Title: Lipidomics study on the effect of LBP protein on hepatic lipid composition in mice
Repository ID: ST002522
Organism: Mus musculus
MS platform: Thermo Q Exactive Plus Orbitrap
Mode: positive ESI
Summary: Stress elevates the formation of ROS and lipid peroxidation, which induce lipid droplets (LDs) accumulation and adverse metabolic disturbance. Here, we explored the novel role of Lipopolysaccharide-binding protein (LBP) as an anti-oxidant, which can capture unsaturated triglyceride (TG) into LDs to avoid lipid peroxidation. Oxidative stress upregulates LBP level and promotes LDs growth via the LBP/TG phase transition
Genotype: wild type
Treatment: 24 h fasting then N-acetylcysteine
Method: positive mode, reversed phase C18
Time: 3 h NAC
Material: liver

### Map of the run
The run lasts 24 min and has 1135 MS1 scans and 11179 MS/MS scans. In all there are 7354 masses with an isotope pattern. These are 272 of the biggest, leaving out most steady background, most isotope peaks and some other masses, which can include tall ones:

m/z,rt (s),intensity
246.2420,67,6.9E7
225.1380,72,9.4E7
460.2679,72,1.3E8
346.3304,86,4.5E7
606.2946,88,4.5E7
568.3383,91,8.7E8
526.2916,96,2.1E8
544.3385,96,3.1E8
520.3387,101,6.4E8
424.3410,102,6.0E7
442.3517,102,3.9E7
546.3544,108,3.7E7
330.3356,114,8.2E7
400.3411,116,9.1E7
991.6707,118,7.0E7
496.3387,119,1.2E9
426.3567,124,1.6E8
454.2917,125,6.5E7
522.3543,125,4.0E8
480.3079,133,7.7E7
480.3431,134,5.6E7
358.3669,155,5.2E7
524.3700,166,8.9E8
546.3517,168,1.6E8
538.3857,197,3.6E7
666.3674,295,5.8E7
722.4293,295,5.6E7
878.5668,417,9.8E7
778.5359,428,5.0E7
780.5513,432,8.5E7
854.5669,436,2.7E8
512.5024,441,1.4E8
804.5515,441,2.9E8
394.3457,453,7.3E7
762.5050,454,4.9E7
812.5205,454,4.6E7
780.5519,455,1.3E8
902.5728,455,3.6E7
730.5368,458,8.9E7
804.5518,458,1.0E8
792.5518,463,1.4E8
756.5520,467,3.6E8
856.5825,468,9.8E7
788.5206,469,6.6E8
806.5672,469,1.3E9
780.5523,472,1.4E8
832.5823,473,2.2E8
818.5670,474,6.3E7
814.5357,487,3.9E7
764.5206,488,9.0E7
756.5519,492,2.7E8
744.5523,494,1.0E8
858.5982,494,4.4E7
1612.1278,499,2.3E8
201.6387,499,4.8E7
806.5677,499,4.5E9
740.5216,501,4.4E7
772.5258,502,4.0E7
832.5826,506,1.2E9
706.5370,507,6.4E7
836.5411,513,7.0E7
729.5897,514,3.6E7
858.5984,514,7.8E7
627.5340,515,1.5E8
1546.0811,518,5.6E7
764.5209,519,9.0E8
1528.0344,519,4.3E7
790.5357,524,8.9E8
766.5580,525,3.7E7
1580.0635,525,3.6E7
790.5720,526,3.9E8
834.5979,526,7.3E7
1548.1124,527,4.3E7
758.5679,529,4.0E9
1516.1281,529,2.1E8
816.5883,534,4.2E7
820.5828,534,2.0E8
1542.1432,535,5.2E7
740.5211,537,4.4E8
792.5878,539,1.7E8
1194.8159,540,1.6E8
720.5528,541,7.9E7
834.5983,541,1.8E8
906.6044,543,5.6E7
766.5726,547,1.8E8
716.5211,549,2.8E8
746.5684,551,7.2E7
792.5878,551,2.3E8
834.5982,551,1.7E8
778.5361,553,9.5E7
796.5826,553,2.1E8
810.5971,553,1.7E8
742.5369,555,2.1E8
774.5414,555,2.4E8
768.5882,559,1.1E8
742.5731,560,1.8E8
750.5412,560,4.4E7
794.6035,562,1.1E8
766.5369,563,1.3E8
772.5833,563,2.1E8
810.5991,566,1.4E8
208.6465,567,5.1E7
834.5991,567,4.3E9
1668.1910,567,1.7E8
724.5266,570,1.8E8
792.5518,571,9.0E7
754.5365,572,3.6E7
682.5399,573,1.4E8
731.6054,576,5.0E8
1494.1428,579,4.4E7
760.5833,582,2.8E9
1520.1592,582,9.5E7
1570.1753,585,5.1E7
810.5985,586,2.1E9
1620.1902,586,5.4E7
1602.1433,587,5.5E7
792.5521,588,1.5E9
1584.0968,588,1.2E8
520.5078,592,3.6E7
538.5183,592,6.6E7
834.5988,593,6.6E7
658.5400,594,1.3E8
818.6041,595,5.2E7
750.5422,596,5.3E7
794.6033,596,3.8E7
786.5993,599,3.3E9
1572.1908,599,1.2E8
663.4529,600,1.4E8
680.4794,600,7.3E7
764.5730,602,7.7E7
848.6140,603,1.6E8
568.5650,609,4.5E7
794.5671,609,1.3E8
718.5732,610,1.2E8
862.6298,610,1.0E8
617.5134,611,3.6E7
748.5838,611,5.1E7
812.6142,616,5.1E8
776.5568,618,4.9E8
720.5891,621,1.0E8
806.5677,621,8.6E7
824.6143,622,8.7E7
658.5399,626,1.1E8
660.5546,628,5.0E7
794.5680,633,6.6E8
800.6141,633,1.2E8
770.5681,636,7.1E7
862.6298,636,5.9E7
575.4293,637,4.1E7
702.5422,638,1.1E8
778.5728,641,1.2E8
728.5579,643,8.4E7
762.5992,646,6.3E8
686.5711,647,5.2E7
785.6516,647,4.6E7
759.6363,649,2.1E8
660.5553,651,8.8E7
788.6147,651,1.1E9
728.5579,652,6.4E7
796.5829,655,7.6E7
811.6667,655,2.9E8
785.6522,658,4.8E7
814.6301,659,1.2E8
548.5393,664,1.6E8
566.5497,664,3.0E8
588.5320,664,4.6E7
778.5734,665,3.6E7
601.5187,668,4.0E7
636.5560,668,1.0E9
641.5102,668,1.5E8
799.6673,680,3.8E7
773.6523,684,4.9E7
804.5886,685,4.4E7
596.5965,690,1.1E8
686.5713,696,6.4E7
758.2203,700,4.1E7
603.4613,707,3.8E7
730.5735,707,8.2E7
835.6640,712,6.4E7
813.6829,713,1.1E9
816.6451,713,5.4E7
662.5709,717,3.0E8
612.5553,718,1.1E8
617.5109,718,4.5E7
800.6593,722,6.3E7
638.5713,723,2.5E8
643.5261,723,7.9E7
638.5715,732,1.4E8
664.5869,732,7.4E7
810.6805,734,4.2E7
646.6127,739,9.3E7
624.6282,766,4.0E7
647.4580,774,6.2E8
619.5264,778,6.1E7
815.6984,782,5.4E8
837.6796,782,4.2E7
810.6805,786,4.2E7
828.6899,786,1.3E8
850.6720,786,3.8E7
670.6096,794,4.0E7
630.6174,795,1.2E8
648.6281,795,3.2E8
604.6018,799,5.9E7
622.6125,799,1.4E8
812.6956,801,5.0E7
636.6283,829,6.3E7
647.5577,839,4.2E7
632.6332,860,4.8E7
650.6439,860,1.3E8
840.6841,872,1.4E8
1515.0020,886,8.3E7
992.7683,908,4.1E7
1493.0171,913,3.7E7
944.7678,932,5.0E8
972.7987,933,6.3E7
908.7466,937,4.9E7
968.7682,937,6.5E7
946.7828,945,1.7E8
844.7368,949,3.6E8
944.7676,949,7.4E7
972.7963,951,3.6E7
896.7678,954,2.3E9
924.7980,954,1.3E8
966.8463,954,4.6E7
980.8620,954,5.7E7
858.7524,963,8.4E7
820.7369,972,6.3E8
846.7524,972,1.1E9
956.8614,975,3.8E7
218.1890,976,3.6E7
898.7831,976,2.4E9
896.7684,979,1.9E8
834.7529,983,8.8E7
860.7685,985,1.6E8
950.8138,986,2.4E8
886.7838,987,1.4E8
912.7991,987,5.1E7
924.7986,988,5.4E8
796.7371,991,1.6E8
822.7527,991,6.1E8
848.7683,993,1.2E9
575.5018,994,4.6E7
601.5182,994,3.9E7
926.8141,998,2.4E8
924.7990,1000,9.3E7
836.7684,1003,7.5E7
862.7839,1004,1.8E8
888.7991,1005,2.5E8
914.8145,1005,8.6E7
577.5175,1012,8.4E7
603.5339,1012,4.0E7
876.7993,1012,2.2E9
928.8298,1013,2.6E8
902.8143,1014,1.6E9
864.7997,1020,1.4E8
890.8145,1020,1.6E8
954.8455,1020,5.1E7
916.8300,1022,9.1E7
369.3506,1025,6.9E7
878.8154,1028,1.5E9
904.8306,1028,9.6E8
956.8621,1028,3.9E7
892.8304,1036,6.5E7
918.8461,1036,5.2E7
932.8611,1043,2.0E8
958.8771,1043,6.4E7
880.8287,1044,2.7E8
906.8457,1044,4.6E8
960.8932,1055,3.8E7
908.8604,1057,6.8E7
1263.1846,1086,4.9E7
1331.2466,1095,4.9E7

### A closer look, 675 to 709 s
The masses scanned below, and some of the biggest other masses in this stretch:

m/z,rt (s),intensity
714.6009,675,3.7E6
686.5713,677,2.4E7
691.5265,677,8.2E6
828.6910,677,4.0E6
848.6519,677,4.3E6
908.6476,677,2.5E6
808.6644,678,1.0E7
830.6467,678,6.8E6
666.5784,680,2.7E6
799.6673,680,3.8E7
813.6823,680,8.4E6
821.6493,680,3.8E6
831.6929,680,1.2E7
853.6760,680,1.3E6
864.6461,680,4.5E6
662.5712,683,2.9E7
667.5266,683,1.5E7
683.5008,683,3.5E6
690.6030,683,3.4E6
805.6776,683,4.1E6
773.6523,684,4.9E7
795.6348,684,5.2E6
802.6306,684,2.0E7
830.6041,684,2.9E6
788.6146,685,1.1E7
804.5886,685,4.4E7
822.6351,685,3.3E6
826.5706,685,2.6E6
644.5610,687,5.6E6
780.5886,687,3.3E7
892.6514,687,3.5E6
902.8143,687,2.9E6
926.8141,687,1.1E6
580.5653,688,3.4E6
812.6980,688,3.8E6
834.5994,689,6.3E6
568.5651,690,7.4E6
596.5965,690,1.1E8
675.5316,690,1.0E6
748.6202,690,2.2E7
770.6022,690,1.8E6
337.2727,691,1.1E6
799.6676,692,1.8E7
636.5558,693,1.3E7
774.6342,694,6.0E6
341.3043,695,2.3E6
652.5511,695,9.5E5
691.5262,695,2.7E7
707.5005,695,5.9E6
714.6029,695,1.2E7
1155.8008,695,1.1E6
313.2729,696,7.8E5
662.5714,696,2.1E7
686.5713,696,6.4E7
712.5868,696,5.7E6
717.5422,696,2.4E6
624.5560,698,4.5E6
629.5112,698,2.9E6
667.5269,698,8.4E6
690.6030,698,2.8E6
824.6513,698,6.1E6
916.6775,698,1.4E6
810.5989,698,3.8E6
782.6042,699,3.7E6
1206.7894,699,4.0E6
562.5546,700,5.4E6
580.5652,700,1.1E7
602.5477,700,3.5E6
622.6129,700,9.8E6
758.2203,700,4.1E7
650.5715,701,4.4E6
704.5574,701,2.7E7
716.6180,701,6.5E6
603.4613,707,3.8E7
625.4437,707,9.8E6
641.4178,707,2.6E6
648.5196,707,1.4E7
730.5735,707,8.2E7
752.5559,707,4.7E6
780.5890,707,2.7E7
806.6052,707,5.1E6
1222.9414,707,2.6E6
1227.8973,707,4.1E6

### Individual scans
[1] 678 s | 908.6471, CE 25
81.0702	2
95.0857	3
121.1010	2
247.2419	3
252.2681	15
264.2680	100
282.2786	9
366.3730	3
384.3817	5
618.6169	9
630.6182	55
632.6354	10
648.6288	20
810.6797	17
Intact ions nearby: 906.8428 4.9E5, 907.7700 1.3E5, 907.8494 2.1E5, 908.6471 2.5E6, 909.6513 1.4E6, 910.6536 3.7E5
Likely formula C48H93NO12S ([M+H]+, ion C48H94NO12S+). Class: Sphingolipids.
Peaks: 252.2681 = C17H34N+; 264.2680 = C18H34N+; 282.2786 = C18H36NO+; 618.6169 = C41H80NO2+; 630.6182 = C42H80NO2+; 632.6354 = C42H82NO2+; 648.6288 = C42H82NO3+; 810.6797 = C48H92NO8+ (loss of H2O4S)

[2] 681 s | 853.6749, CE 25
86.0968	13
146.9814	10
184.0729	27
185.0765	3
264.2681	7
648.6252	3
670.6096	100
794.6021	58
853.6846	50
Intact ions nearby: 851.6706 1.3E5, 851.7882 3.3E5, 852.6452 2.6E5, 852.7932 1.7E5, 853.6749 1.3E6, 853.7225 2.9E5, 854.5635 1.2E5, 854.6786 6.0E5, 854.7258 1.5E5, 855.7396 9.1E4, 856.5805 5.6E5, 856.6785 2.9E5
Neutral losses: C3H9N to 794.6021. By mass alone: 86.0968 C5H12N+.

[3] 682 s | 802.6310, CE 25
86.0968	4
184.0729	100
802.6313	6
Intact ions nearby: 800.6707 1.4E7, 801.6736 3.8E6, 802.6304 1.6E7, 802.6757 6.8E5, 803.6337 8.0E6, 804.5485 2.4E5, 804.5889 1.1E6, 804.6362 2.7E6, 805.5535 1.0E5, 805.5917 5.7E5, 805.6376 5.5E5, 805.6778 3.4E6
Lipid PC 37:1 (C45H88NO8P, [M+H]+); chains and positions are not fixed.
Peaks: 184.0729 = C5H15NO4P+; 802.6313 = C45H89NO8P+ precursor

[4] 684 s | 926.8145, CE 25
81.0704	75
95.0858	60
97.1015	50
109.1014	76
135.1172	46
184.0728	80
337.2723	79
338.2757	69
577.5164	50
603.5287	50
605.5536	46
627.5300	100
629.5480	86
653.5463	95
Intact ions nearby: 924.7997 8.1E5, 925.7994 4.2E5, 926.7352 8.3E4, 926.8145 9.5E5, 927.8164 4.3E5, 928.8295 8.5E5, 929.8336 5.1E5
By mass alone: 135.1172 C10H15+, 109.1014 C8H13+, 97.1015 C7H13+, 95.0858 C7H11+, 81.0704 C6H9+.

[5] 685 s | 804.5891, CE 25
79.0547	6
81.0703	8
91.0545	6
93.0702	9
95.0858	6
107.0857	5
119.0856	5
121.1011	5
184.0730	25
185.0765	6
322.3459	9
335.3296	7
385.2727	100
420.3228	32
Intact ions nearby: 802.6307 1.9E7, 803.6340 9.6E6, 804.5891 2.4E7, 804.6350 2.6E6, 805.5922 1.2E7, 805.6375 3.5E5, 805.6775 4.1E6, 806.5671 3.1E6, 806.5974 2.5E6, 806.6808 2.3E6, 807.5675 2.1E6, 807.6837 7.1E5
C47H82NO7P, [M+H]+: PE O-42:7 or an isomer (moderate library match). Belongs to ether phosphatidylethanolamine.
Peaks: 91.0545 = C7H7+; 93.0702 = C7H9+; 95.0858 = C7H11+; 107.0857 = C8H11+; 119.0856 = C9H11+; 121.1011 = C9H13+; 184.0730 = C5H15NO4P+; 322.3459 = C22H44N+; 420.3228 = C22H47NO4P+

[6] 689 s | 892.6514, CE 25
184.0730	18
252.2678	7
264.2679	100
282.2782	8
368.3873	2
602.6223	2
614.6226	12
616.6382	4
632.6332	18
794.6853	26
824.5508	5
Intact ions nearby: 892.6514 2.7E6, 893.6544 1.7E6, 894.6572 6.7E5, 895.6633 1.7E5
Likely formula C48H93NO11S ([M+H]+, ion C48H94NO11S+).
Peaks: 264.2679 = C18H34N+; 614.6226 = C42H80NO+; 632.6332 = C42H82NO2+; 794.6853 = C48H92NO7+ (loss of H2O4S)

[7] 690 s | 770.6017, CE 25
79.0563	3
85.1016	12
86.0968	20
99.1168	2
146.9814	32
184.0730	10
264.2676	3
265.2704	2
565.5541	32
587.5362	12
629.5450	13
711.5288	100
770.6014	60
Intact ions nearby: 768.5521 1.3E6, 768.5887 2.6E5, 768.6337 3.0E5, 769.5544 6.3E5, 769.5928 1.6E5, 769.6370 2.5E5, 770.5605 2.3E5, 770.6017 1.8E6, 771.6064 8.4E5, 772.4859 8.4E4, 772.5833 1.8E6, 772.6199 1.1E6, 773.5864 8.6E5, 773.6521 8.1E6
Lipid PC O-34:0 (C42H86NO7P, [M+Na]+); chains and positions are not fixed. Another ion of the same compound would help confirm this.
Peaks: 85.1016 = C6H13+; 86.0968 = C5H12N+; 146.9814 = C2H5NaO4P+; 565.5541 = C37H73O3+; 587.5362 = C37H72NaO3+; 711.5288 = C39H77NaO7P+ (loss of C3H9N); 770.6014 = C42H86NNaO7P+ precursor

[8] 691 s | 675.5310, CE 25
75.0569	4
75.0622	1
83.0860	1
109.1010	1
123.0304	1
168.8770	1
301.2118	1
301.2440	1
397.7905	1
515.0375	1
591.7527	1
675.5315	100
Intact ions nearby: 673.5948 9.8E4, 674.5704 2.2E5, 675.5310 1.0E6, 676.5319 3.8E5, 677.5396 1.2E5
Tentative composition C43H72NaO4+. Another ion of the same compound would help confirm this.

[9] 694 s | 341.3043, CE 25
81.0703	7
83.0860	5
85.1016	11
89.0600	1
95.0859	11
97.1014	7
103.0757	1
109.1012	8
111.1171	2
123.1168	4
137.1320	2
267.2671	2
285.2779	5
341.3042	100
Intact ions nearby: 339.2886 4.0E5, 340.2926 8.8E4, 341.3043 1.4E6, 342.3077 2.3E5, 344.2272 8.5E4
Composition C21H41O3+; not identified further. May be an in-source fragment.
Peaks: 81.0703 = C6H9+; 83.0860 = C6H11+; 85.1016 = C6H13+; 95.0859 = C7H11+; 97.1014 = C7H13+; 103.0757 = C5H11O2+; 109.1012 = C8H13+; 111.1171 = C8H15+; 123.1168 = C9H15+; 137.1320 = C10H17+; 341.3042 = C21H41O3+ precursor

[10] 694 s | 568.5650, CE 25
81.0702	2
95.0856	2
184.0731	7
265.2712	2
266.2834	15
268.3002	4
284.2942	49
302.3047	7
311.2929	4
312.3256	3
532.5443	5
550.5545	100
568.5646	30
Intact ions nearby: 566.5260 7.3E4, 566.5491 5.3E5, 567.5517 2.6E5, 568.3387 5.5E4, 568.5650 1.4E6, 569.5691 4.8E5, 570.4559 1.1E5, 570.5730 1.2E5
Lipid Cer 36:0;O2 (C36H73NO3, [M+H]+), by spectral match. Compound class: ceramide.
Peaks: 95.0856 = C7H11+; 284.2942 = C18H38NO+; 302.3047 = C18H40NO2+; 532.5443 = C36H70NO+ (loss of 2 H2O); 550.5545 = C36H72NO2+ (loss of H2O); 568.5646 = C36H74NO3+ precursor

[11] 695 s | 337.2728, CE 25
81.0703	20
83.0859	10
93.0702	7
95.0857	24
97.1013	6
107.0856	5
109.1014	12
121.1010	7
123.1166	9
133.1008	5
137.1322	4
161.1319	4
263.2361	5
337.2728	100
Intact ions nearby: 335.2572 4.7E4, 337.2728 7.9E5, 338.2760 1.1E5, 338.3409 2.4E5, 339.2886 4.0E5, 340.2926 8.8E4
Composition C21H37O3+; not identified further. May be an in-source fragment.
Peaks: 81.0703 = C6H9+; 83.0859 = C6H11+; 93.0702 = C7H9+; 95.0857 = C7H11+; 97.1013 = C7H13+; 107.0856 = C8H11+; 109.1014 = C8H13+; 121.1010 = C9H13+; 123.1166 = C9H15+; 133.1008 = C10H13+; 137.1322 = C10H17+; 161.1319 = C12H17+; 337.2728 = C21H37O3+ precursor

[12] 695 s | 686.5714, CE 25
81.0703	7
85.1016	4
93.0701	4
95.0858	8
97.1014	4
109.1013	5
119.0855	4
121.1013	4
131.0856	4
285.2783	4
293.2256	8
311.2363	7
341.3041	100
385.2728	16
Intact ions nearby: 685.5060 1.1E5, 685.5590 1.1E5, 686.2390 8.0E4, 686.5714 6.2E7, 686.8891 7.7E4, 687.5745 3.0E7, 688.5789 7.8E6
[M+NH4]+ of DG 18:0_22:6, C43H72O5 (rule-based lipid annotation).
Peaks: 81.0703 = C6H9+; 85.1016 = C6H13+; 95.0858 = C7H11+; 109.1013 = C8H13+; 293.2256 = C22H29+; 311.2363 = C22H31O+; 341.3041 = C21H41O3+; 385.2728 = C25H37O3+

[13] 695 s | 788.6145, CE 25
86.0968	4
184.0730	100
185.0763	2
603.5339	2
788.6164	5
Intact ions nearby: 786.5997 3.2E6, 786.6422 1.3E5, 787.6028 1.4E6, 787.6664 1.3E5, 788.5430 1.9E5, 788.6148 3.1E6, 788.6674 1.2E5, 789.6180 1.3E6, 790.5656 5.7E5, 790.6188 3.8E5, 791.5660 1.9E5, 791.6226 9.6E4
[M+H]+ of PC 36:1, C44H86NO8P (rule-based lipid annotation). Only the total of carbons and double bonds is known.
Peaks: 184.0730 = C5H15NO4P+; 788.6164 = C44H87NO8P+ precursor

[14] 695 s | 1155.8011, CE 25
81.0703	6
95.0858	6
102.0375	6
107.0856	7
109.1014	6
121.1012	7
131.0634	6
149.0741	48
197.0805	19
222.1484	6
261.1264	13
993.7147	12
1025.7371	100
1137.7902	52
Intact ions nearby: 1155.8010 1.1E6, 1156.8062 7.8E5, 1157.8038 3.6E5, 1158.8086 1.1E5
By mass alone: 121.1012 C9H13+, 109.1014 C8H13+, 107.0856 C8H11+, 95.0858 C7H11+, 81.0703 C6H9+.

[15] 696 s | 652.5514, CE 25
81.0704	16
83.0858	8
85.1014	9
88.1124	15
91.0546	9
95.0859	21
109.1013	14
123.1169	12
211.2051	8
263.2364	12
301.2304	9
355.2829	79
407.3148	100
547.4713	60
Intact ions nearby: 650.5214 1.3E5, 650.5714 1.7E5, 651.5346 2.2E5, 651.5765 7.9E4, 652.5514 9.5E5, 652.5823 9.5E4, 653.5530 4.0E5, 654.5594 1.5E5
Tentative composition C39H74NO6+.
Peaks: 81.0704 = C6H9+; 83.0858 = C6H11+; 85.1014 = C6H13+; 91.0546 = C7H7+; 95.0859 = C7H11+; 109.1013 = C8H13+; 123.1169 = C9H15+; 211.2051 = C14H27O+; 263.2364 = C18H31O+; 407.3148 = C25H43O4+; 547.4713 = C35H63O4+

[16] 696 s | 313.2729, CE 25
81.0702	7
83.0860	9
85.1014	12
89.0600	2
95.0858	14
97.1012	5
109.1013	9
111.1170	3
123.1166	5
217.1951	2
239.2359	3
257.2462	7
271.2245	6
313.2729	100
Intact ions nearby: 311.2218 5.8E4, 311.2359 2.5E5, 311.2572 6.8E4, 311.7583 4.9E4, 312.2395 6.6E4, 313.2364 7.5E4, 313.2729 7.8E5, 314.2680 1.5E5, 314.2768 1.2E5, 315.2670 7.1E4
Composition C19H37O3+; not identified further. May be an in-source fragment.
Peaks: 81.0702 = C6H9+; 83.0860 = C6H11+; 85.1014 = C6H13+; 95.0858 = C7H11+; 97.1012 = C7H13+; 109.1013 = C8H13+; 111.1170 = C8H15+; 123.1166 = C9H15+; 217.1951 = C16H25+; 313.2729 = C19H37O3+ precursor

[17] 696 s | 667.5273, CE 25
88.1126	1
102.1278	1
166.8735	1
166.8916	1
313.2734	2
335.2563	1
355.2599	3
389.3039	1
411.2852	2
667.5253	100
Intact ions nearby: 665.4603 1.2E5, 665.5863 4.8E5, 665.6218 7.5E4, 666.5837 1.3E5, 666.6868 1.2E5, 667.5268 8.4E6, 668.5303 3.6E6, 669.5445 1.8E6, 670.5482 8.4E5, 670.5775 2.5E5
Likely formula C41H72O5 ([M+Na]+, ion C41H72NaO5+). Class: Glycerolipids.
Peaks: 313.2734 = C19H37O3+; 335.2563 = C19H36NaO3+; 355.2599 = C22H36NaO2+; 389.3039 = C23H42NaO3+; 667.5253 = C41H72NaO5+ precursor

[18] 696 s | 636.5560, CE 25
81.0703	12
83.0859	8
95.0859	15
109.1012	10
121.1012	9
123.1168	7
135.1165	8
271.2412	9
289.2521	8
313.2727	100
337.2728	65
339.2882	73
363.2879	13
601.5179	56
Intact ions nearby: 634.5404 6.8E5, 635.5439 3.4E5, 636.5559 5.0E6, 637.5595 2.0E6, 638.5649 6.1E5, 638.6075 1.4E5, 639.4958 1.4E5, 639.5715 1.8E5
[M+NH4]+ of DG 36:3, C39H70O5 (rule-based lipid annotation).
Peaks: 81.0703 = C6H9+; 83.0859 = C6H11+; 95.0859 = C7H11+; 109.1012 = C8H13+; 121.1012 = C9H13+; 123.1168 = C9H15+; 135.1165 = C10H15+; 289.2521 = C20H33O+; 337.2728 = C21H37O3+; 601.5179 = C39H69O4+ (loss of H2O + NH3)

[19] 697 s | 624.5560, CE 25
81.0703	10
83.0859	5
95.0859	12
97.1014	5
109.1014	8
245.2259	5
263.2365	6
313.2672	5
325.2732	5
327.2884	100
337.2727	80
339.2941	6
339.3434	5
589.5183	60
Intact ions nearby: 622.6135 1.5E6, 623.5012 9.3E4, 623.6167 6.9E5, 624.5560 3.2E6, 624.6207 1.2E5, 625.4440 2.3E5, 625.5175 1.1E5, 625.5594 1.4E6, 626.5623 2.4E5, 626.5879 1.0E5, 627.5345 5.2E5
The fragments point to diacylglycerol: DG 17:0_18:2, C38H70O5, [M+NH4]+.
Peaks: 81.0703 = C6H9+; 83.0859 = C6H11+; 95.0859 = C7H11+; 97.1014 = C7H13+; 109.1014 = C8H13+; 245.2259 = C18H29+; 263.2365 = C18H31O+; 325.2732 = C20H37O3+; 589.5183 = C38H69O4+ (loss of H2O + NH3)

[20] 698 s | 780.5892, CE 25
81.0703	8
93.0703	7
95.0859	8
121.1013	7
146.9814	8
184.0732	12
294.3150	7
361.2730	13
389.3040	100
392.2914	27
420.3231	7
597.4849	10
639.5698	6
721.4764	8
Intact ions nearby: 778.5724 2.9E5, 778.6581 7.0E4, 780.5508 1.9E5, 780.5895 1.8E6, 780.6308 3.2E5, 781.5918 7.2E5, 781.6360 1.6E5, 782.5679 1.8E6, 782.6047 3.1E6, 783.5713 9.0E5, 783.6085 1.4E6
Composition C45H83NO7P+; not identified further. Class: Glycerophospholipids.
Peaks: 81.0703 = C6H9+; 93.0703 = C7H9+; 95.0859 = C7H11+; 121.1013 = C9H13+; 184.0732 = C5H15NO4P+; 294.3150 = C20H40N+; 361.2730 = C23H37O3+; 389.3040 = C25H41O3+; 392.2914 = C20H43NO4P+; 420.3231 = C22H47NO4P+; 597.4849 = C32H70O7P+; 639.5698 = C43H75O3+

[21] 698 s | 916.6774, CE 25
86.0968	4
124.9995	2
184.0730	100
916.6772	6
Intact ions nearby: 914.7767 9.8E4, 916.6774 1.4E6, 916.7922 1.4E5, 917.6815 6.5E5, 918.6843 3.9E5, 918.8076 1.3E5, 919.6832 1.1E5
Likely formula C54H94NO8P ([M+H]+, ion C54H95NO8P+). Class: Glycerophospholipids.
Peaks: 86.0968 = C5H12N+; 184.0730 = C5H15NO4P+; 916.6772 = C54H95NO8P+ precursor

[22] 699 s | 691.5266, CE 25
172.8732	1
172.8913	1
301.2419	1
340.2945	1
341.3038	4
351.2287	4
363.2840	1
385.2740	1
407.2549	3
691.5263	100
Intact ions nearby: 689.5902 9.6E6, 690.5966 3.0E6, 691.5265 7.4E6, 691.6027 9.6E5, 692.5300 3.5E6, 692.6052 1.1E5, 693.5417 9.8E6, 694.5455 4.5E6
Elutes with scan 12, and the two masses fit one molecule, C43H72O5, as [M+NH4]+ there and [M+Na]+ here. So this ion is probably C43H72NaO5+.
Peaks: 351.2287 = C22H32NaO2+; 385.2740 = C25H37O3+; 407.2549 = C25H36NaO3+; 691.5263 = C43H72NaO5+ precursor

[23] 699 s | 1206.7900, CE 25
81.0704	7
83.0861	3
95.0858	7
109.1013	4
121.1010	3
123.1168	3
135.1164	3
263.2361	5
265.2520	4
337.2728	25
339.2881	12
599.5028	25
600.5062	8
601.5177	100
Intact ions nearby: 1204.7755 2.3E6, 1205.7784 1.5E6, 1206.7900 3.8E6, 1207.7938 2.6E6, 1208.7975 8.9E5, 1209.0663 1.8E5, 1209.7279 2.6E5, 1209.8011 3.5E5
Tentative composition C63H118NO16P2+. Much of the strong signal is not assigned to this ion.

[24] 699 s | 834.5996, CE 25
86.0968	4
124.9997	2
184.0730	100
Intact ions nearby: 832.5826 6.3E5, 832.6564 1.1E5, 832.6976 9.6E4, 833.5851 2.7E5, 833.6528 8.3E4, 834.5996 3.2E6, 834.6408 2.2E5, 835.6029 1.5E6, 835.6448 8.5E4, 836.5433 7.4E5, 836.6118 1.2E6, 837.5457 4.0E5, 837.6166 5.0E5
Likely formula C48H84NO8P ([M+H]+, ion C48H85NO8P+). Class: Glycerophospholipids.
Peaks: 86.0968 = C5H12N+; 184.0730 = C5H15NO4P+

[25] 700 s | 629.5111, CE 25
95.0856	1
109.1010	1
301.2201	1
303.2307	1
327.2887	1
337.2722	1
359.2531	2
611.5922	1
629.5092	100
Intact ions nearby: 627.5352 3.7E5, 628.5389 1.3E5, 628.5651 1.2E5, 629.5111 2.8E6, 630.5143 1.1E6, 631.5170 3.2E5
Appears at about the same time as scan 19, and together they fit one molecule, C38H70O5, as [M+NH4]+ there and [M+Na]+ here. That would make the ion C38H70NaO5+.
Peaks: 95.0856 = C7H11+; 109.1010 = C8H13+; 303.2307 = C18H32NaO2+; 327.2887 = C20H39O3+; 337.2722 = C19H38NaO3+; 629.5092 = C38H70NaO5+ precursor

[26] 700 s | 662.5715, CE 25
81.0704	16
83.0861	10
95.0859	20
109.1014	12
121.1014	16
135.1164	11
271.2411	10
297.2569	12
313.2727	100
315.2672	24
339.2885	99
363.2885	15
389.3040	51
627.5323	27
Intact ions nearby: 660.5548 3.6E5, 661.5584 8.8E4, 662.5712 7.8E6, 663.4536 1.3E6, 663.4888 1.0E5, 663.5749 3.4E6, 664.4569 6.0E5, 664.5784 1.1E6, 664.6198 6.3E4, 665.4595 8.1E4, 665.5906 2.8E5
Comes out with scan 17, and together they fit one molecule, C41H72O5, as [M+Na]+ there and [M+NH4]+ here. Fragments are those of a diacylglycerol. Mass fits DG 38:4, C41H72O5, as [M+NH4]+.
Peaks: 81.0704 = C6H9+; 83.0861 = C6H11+; 95.0859 = C7H11+; 109.1014 = C8H13+; 121.1014 = C9H13+; 135.1164 = C10H15+; 297.2569 = C22H33+; 339.2885 = C21H39O3+; 363.2885 = C23H39O3+; 389.3040 = C25H41O3+

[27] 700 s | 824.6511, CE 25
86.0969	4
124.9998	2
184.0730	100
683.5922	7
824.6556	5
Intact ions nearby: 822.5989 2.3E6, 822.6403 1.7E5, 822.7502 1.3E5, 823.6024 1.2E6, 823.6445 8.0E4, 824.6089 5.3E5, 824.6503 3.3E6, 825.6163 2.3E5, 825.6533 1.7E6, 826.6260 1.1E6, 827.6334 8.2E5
Likely formula C48H90NO7P ([M+H]+, ion C48H91NO7P+). Class: Glycerophospholipids.
Peaks: 86.0969 = C5H12N+; 184.0730 = C5H15NO4P+; 824.6556 = C48H91NO7P+ precursor

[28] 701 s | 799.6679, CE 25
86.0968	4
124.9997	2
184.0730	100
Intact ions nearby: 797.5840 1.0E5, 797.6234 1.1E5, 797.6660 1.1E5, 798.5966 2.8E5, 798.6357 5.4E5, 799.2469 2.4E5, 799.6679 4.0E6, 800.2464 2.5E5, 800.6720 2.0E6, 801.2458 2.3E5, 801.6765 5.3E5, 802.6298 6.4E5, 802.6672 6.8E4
Fragments are those of a sphingomyelin. Mass fits SM 41:2;O2, C46H91N2O6P, as [M+H]+.
Peaks: 86.0968 = C5H12N+; 184.0730 = C5H15NO4P+

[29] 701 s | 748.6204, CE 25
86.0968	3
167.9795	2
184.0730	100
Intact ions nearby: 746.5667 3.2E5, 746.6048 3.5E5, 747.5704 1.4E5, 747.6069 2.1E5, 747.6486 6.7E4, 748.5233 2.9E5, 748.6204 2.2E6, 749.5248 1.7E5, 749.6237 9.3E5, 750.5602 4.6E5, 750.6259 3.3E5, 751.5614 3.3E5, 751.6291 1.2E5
Elutes with scan 7, and the two masses fit one molecule, C42H86NO7P, as [M+Na]+ there and [M+H]+ here. Level 3: PC O-34:0 | C42H86NO7P | [M+H]+.
Peaks: 184.0730 = C5H15NO4P+

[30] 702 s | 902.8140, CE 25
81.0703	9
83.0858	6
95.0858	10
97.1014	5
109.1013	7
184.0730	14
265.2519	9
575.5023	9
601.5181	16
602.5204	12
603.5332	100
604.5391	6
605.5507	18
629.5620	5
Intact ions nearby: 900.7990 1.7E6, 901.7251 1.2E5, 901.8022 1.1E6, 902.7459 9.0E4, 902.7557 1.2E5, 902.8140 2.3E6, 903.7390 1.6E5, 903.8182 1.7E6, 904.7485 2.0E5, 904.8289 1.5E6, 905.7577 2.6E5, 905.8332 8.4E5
triacylglycerol; TG 54:3; C57H104O6; [M+NH4]+.
Peaks: 81.0703 = C6H9+; 83.0858 = C6H11+; 95.0858 = C7H11+; 97.1014 = C7H13+; 109.1013 = C8H13+; 265.2519 = C18H33O+; 575.5023 = C37H67O4+; 601.5181 = C39H69O4+; 603.5332 = C39H71O4+; 605.5507 = C39H73O4+

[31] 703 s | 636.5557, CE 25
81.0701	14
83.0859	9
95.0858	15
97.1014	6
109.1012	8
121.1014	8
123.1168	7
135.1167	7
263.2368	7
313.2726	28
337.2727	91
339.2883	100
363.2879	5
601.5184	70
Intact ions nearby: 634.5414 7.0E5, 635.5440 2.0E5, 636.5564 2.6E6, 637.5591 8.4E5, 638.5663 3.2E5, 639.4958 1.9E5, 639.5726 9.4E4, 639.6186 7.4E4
Level 3: DG 18:1_18:2 | C39H70O5 | [M+NH4]+.
Peaks: 81.0701 = C6H9+; 83.0859 = C6H11+; 95.0858 = C7H11+; 97.1014 = C7H13+; 109.1012 = C8H13+; 121.1014 = C9H13+; 123.1168 = C9H15+; 135.1167 = C10H15+; 263.2368 = C18H31O+; 601.5184 = C39H69O4+ (loss of H2O + NH3)

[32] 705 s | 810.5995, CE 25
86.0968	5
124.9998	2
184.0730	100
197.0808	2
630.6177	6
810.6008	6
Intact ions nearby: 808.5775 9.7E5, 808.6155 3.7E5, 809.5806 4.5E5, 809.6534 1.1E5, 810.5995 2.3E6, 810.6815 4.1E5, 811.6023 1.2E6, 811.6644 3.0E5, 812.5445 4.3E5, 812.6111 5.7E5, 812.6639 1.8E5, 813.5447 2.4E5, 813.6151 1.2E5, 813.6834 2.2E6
[M+H]+ of PC 38:4, C46H84NO8P (rule-based lipid annotation). Sum composition; the individual chains are not resolved.
Peaks: 86.0968 = C5H12N+; 184.0730 = C5H15NO4P+; 630.6177 = C42H80NO2+; 810.6008 = C46H85NO8P+ precursor

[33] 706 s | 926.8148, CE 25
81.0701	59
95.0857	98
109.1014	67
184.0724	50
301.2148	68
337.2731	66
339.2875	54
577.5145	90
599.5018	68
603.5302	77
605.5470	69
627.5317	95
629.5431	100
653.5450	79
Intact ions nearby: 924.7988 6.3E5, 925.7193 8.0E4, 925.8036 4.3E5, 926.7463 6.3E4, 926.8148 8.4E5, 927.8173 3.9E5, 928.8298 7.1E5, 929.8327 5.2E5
By mass alone: 109.1014 C8H13+, 95.0857 C7H11+, 81.0701 C6H9+.

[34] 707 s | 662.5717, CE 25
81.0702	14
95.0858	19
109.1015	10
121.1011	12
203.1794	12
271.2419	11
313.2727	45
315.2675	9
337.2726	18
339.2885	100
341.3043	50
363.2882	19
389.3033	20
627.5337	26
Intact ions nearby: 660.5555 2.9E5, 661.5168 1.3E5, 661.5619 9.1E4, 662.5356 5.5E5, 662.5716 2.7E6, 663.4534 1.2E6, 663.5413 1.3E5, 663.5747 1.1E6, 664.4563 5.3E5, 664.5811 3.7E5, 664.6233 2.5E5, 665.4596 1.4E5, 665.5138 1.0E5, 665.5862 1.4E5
Elutes with scan 17, and the two masses fit one molecule, C41H72O5, as [M+Na]+ there and [M+NH4]+ here. diacylglycerol; DG 38:4; C41H72O5; [M+NH4]+. Sum composition; the individual chains are not resolved.
Peaks: 81.0702 = C6H9+; 95.0858 = C7H11+; 109.1015 = C8H13+; 121.1011 = C9H13+; 203.1794 = C15H23+; 271.2419 = C20H31+; 315.2675 = C22H35O+; 339.2885 = C21H39O3+; 341.3043 = C21H41O3+; 627.5337 = C41H71O4+ (loss of H2O + NH3)

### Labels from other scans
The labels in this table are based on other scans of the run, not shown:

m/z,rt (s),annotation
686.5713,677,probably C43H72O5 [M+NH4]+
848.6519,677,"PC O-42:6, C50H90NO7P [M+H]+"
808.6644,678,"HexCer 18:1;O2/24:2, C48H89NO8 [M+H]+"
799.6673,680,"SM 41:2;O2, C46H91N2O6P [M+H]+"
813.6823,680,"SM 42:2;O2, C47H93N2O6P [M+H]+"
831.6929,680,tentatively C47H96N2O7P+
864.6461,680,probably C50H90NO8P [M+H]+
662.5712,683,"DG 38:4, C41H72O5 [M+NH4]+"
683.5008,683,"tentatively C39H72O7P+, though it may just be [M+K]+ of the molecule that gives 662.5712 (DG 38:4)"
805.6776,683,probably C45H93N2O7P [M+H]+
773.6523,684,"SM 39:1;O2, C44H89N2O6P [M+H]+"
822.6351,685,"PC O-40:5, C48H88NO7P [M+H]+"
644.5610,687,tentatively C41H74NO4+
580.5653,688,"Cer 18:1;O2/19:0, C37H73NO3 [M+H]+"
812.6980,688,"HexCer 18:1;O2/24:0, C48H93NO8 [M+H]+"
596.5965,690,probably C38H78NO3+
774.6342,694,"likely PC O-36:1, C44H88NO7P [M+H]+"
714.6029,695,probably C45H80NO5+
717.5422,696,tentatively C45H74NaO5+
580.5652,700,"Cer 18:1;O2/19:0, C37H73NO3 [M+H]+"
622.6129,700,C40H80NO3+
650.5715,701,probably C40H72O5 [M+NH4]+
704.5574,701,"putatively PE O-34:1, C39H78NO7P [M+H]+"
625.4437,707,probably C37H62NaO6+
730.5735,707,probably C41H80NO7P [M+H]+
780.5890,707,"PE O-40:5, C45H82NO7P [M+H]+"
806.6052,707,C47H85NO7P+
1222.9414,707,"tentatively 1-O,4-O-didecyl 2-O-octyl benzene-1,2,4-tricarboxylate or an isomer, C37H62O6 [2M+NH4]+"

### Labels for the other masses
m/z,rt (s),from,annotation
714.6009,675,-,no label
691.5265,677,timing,probably [M+Na]+ of the molecule that gives 686.5713 (C43H72O5)
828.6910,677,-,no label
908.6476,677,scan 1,probably C48H93NO12S [M+H]+
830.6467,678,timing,probably [M+Na]+ of the molecule that gives 808.6644 (HexCer 18:1;O2/24:2)
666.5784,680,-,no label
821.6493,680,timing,probably [M+Na]+ of the molecule that gives 799.6673 (SM 41:2;O2)
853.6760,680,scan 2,no label
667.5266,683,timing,probably [M+Na]+ of the molecule that gives 662.5712 (DG 38:4)
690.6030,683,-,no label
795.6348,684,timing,probably [M+Na]+ of the molecule that gives 773.6523 (SM 39:1;O2)
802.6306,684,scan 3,"PC 37:1, C45H88NO8P [M+H]+"
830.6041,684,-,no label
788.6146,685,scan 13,"PC 36:1, C44H86NO8P [M+H]+"
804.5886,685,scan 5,"tentatively PE O-42:7 or an isomer, C47H82NO7P [M+H]+"
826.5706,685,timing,probably [M+Na]+ of the molecule that gives 804.5886 (tentatively PE O-42:7 or an isomer)
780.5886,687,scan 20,C45H83NO7P+
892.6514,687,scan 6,probably C48H93NO11S [M+H]+
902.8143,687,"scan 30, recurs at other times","TG 54:3, C57H104O6 [M+NH4]+ (perhaps background, or a peak's tail)"
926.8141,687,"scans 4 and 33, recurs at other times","no label (perhaps background, or a peak's tail)"
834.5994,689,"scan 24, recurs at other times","probably C48H84NO8P [M+H]+ (perhaps background, or a peak's tail)"
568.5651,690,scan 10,"putatively Cer 36:0;O2, C36H73NO3 [M+H]+"
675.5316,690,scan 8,tentatively C43H72NaO4+
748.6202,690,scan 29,"PC O-34:0, C42H86NO7P [M+H]+"
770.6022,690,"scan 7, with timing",probably [M+Na]+ of the molecule that gives 748.6202 (PC O-34:0)
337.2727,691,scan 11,C21H37O3+
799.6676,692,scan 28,"SM 41:2;O2, C46H91N2O6P [M+H]+"
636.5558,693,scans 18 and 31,"DG 36:3, C39H70O5 [M+NH4]+"
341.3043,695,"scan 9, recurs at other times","C21H41O3+ (perhaps background, or a peak's tail)"
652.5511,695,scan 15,tentatively C39H74NO6+
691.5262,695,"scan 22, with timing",probably [M+Na]+ of the molecule that gives 686.5713 (DG 18:0_22:6)
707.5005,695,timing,probably [M+K]+ of the molecule that gives 686.5713 (DG 18:0_22:6)
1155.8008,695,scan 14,no label
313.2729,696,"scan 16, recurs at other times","C19H37O3+ (perhaps background, or a peak's tail)"
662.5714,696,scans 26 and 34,"DG 38:4, C41H72O5 [M+NH4]+"
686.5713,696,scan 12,"DG 18:0_22:6, C43H72O5 [M+NH4]+"
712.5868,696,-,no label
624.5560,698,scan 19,"DG 17:0_18:2, C38H70O5 [M+NH4]+"
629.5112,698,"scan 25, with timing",probably [M+Na]+ of the molecule that gives 624.5560 (DG 17:0_18:2)
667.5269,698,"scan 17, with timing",probably [M+Na]+ of the molecule that gives 662.5714 (DG 38:4)
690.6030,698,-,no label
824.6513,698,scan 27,probably C48H90NO7P [M+H]+
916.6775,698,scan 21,probably C54H94NO8P [M+H]+
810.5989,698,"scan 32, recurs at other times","PC 38:4, C46H84NO8P [M+H]+ (perhaps background, or a peak's tail)"
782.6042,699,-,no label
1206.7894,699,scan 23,tentatively C63H118NO16P2+ (the spectrum may be mixed)
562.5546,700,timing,probably [M+H-H2O]+ of the molecule that gives 580.5652 (Cer 18:1;O2/19:0)
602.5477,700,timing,probably [M+Na]+ of the molecule that gives 580.5652 (Cer 18:1;O2/19:0)
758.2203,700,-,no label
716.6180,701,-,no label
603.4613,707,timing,probably [M+H]+ of the molecule that gives 1222.9414 (C37H62O6)
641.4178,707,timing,probably [M+K]+ of the molecule that gives 625.4437 (C37H62O6)
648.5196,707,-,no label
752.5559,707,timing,probably [M+Na]+ of the molecule that gives 730.5735 (C41H80NO7P)
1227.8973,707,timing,probably [2M+Na]+ of the molecule that gives 1222.9414 (C37H62O6)

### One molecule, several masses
- At 677 s, 2 masses probably come from one molecule, C43H72O5: 686.5713 [M+NH4]+ and 691.5265 [M+Na]+.
- At 678 s, 2 masses probably come from one molecule, HexCer 18:1;O2/24:2 (C48H89NO8): 808.6644 [M+H]+ and 830.6467 [M+Na]+.
- At 680 s, 2 masses probably come from one molecule, SM 41:2;O2 (C46H91N2O6P): 799.6673 [M+H]+ and 821.6493 [M+Na]+.
- At 683 s, 2 masses probably come from one molecule, DG 38:4 (C41H72O5): 662.5712 [M+NH4]+ and 667.5266 [M+Na]+.
- At 684 s, 2 masses probably come from one molecule, SM 39:1;O2 (C44H89N2O6P): 773.6523 [M+H]+ and 795.6348 [M+Na]+.
- At 685 s, 2 masses probably come from one molecule, tentatively PE O-42:7 or an isomer (C47H82NO7P): 804.5886 [M+H]+ and 826.5706 [M+Na]+.
- At 690 s, 2 masses probably come from one molecule, PC O-34:0 (C42H86NO7P): 748.6202 [M+H]+ and 770.6022 [M+Na]+.
- At 696 s, 3 masses probably come from one molecule, DG 18:0_22:6 (C43H72O5): 686.5713 [M+NH4]+, 691.5262 [M+Na]+ and 707.5005 [M+K]+.
- At 696 s, 2 masses probably come from one molecule, DG 38:4 (C41H72O5): 662.5714 [M+NH4]+ and 667.5269 [M+Na]+.
- At 698 s, 2 masses probably come from one molecule, DG 17:0_18:2 (C38H70O5): 624.5560 [M+NH4]+ and 629.5112 [M+Na]+.
- At 700 s, 3 masses probably come from one molecule, Cer 18:1;O2/19:0 (C37H73NO3): 580.5652 [M+H]+, 602.5477 [M+Na]+ and 562.5546 [M+H-H2O]+.
- At 707 s, 3 masses probably come from one molecule, tentatively 1-O,4-O-didecyl 2-O-octyl benzene-1,2,4-tricarboxylate or an isomer (C37H62O6): 1222.9414 [2M+NH4]+, 603.4613 [M+H]+ and 1227.8973 [2M+Na]+.
- At 707 s, 2 masses probably come from one molecule, C41H80NO7P: 730.5735 [M+H]+ and 752.5559 [M+Na]+.
- At 707 s, 2 masses probably come from one molecule, C37H62O6: 625.4437 [M+Na]+ and 641.4178 [M+K]+.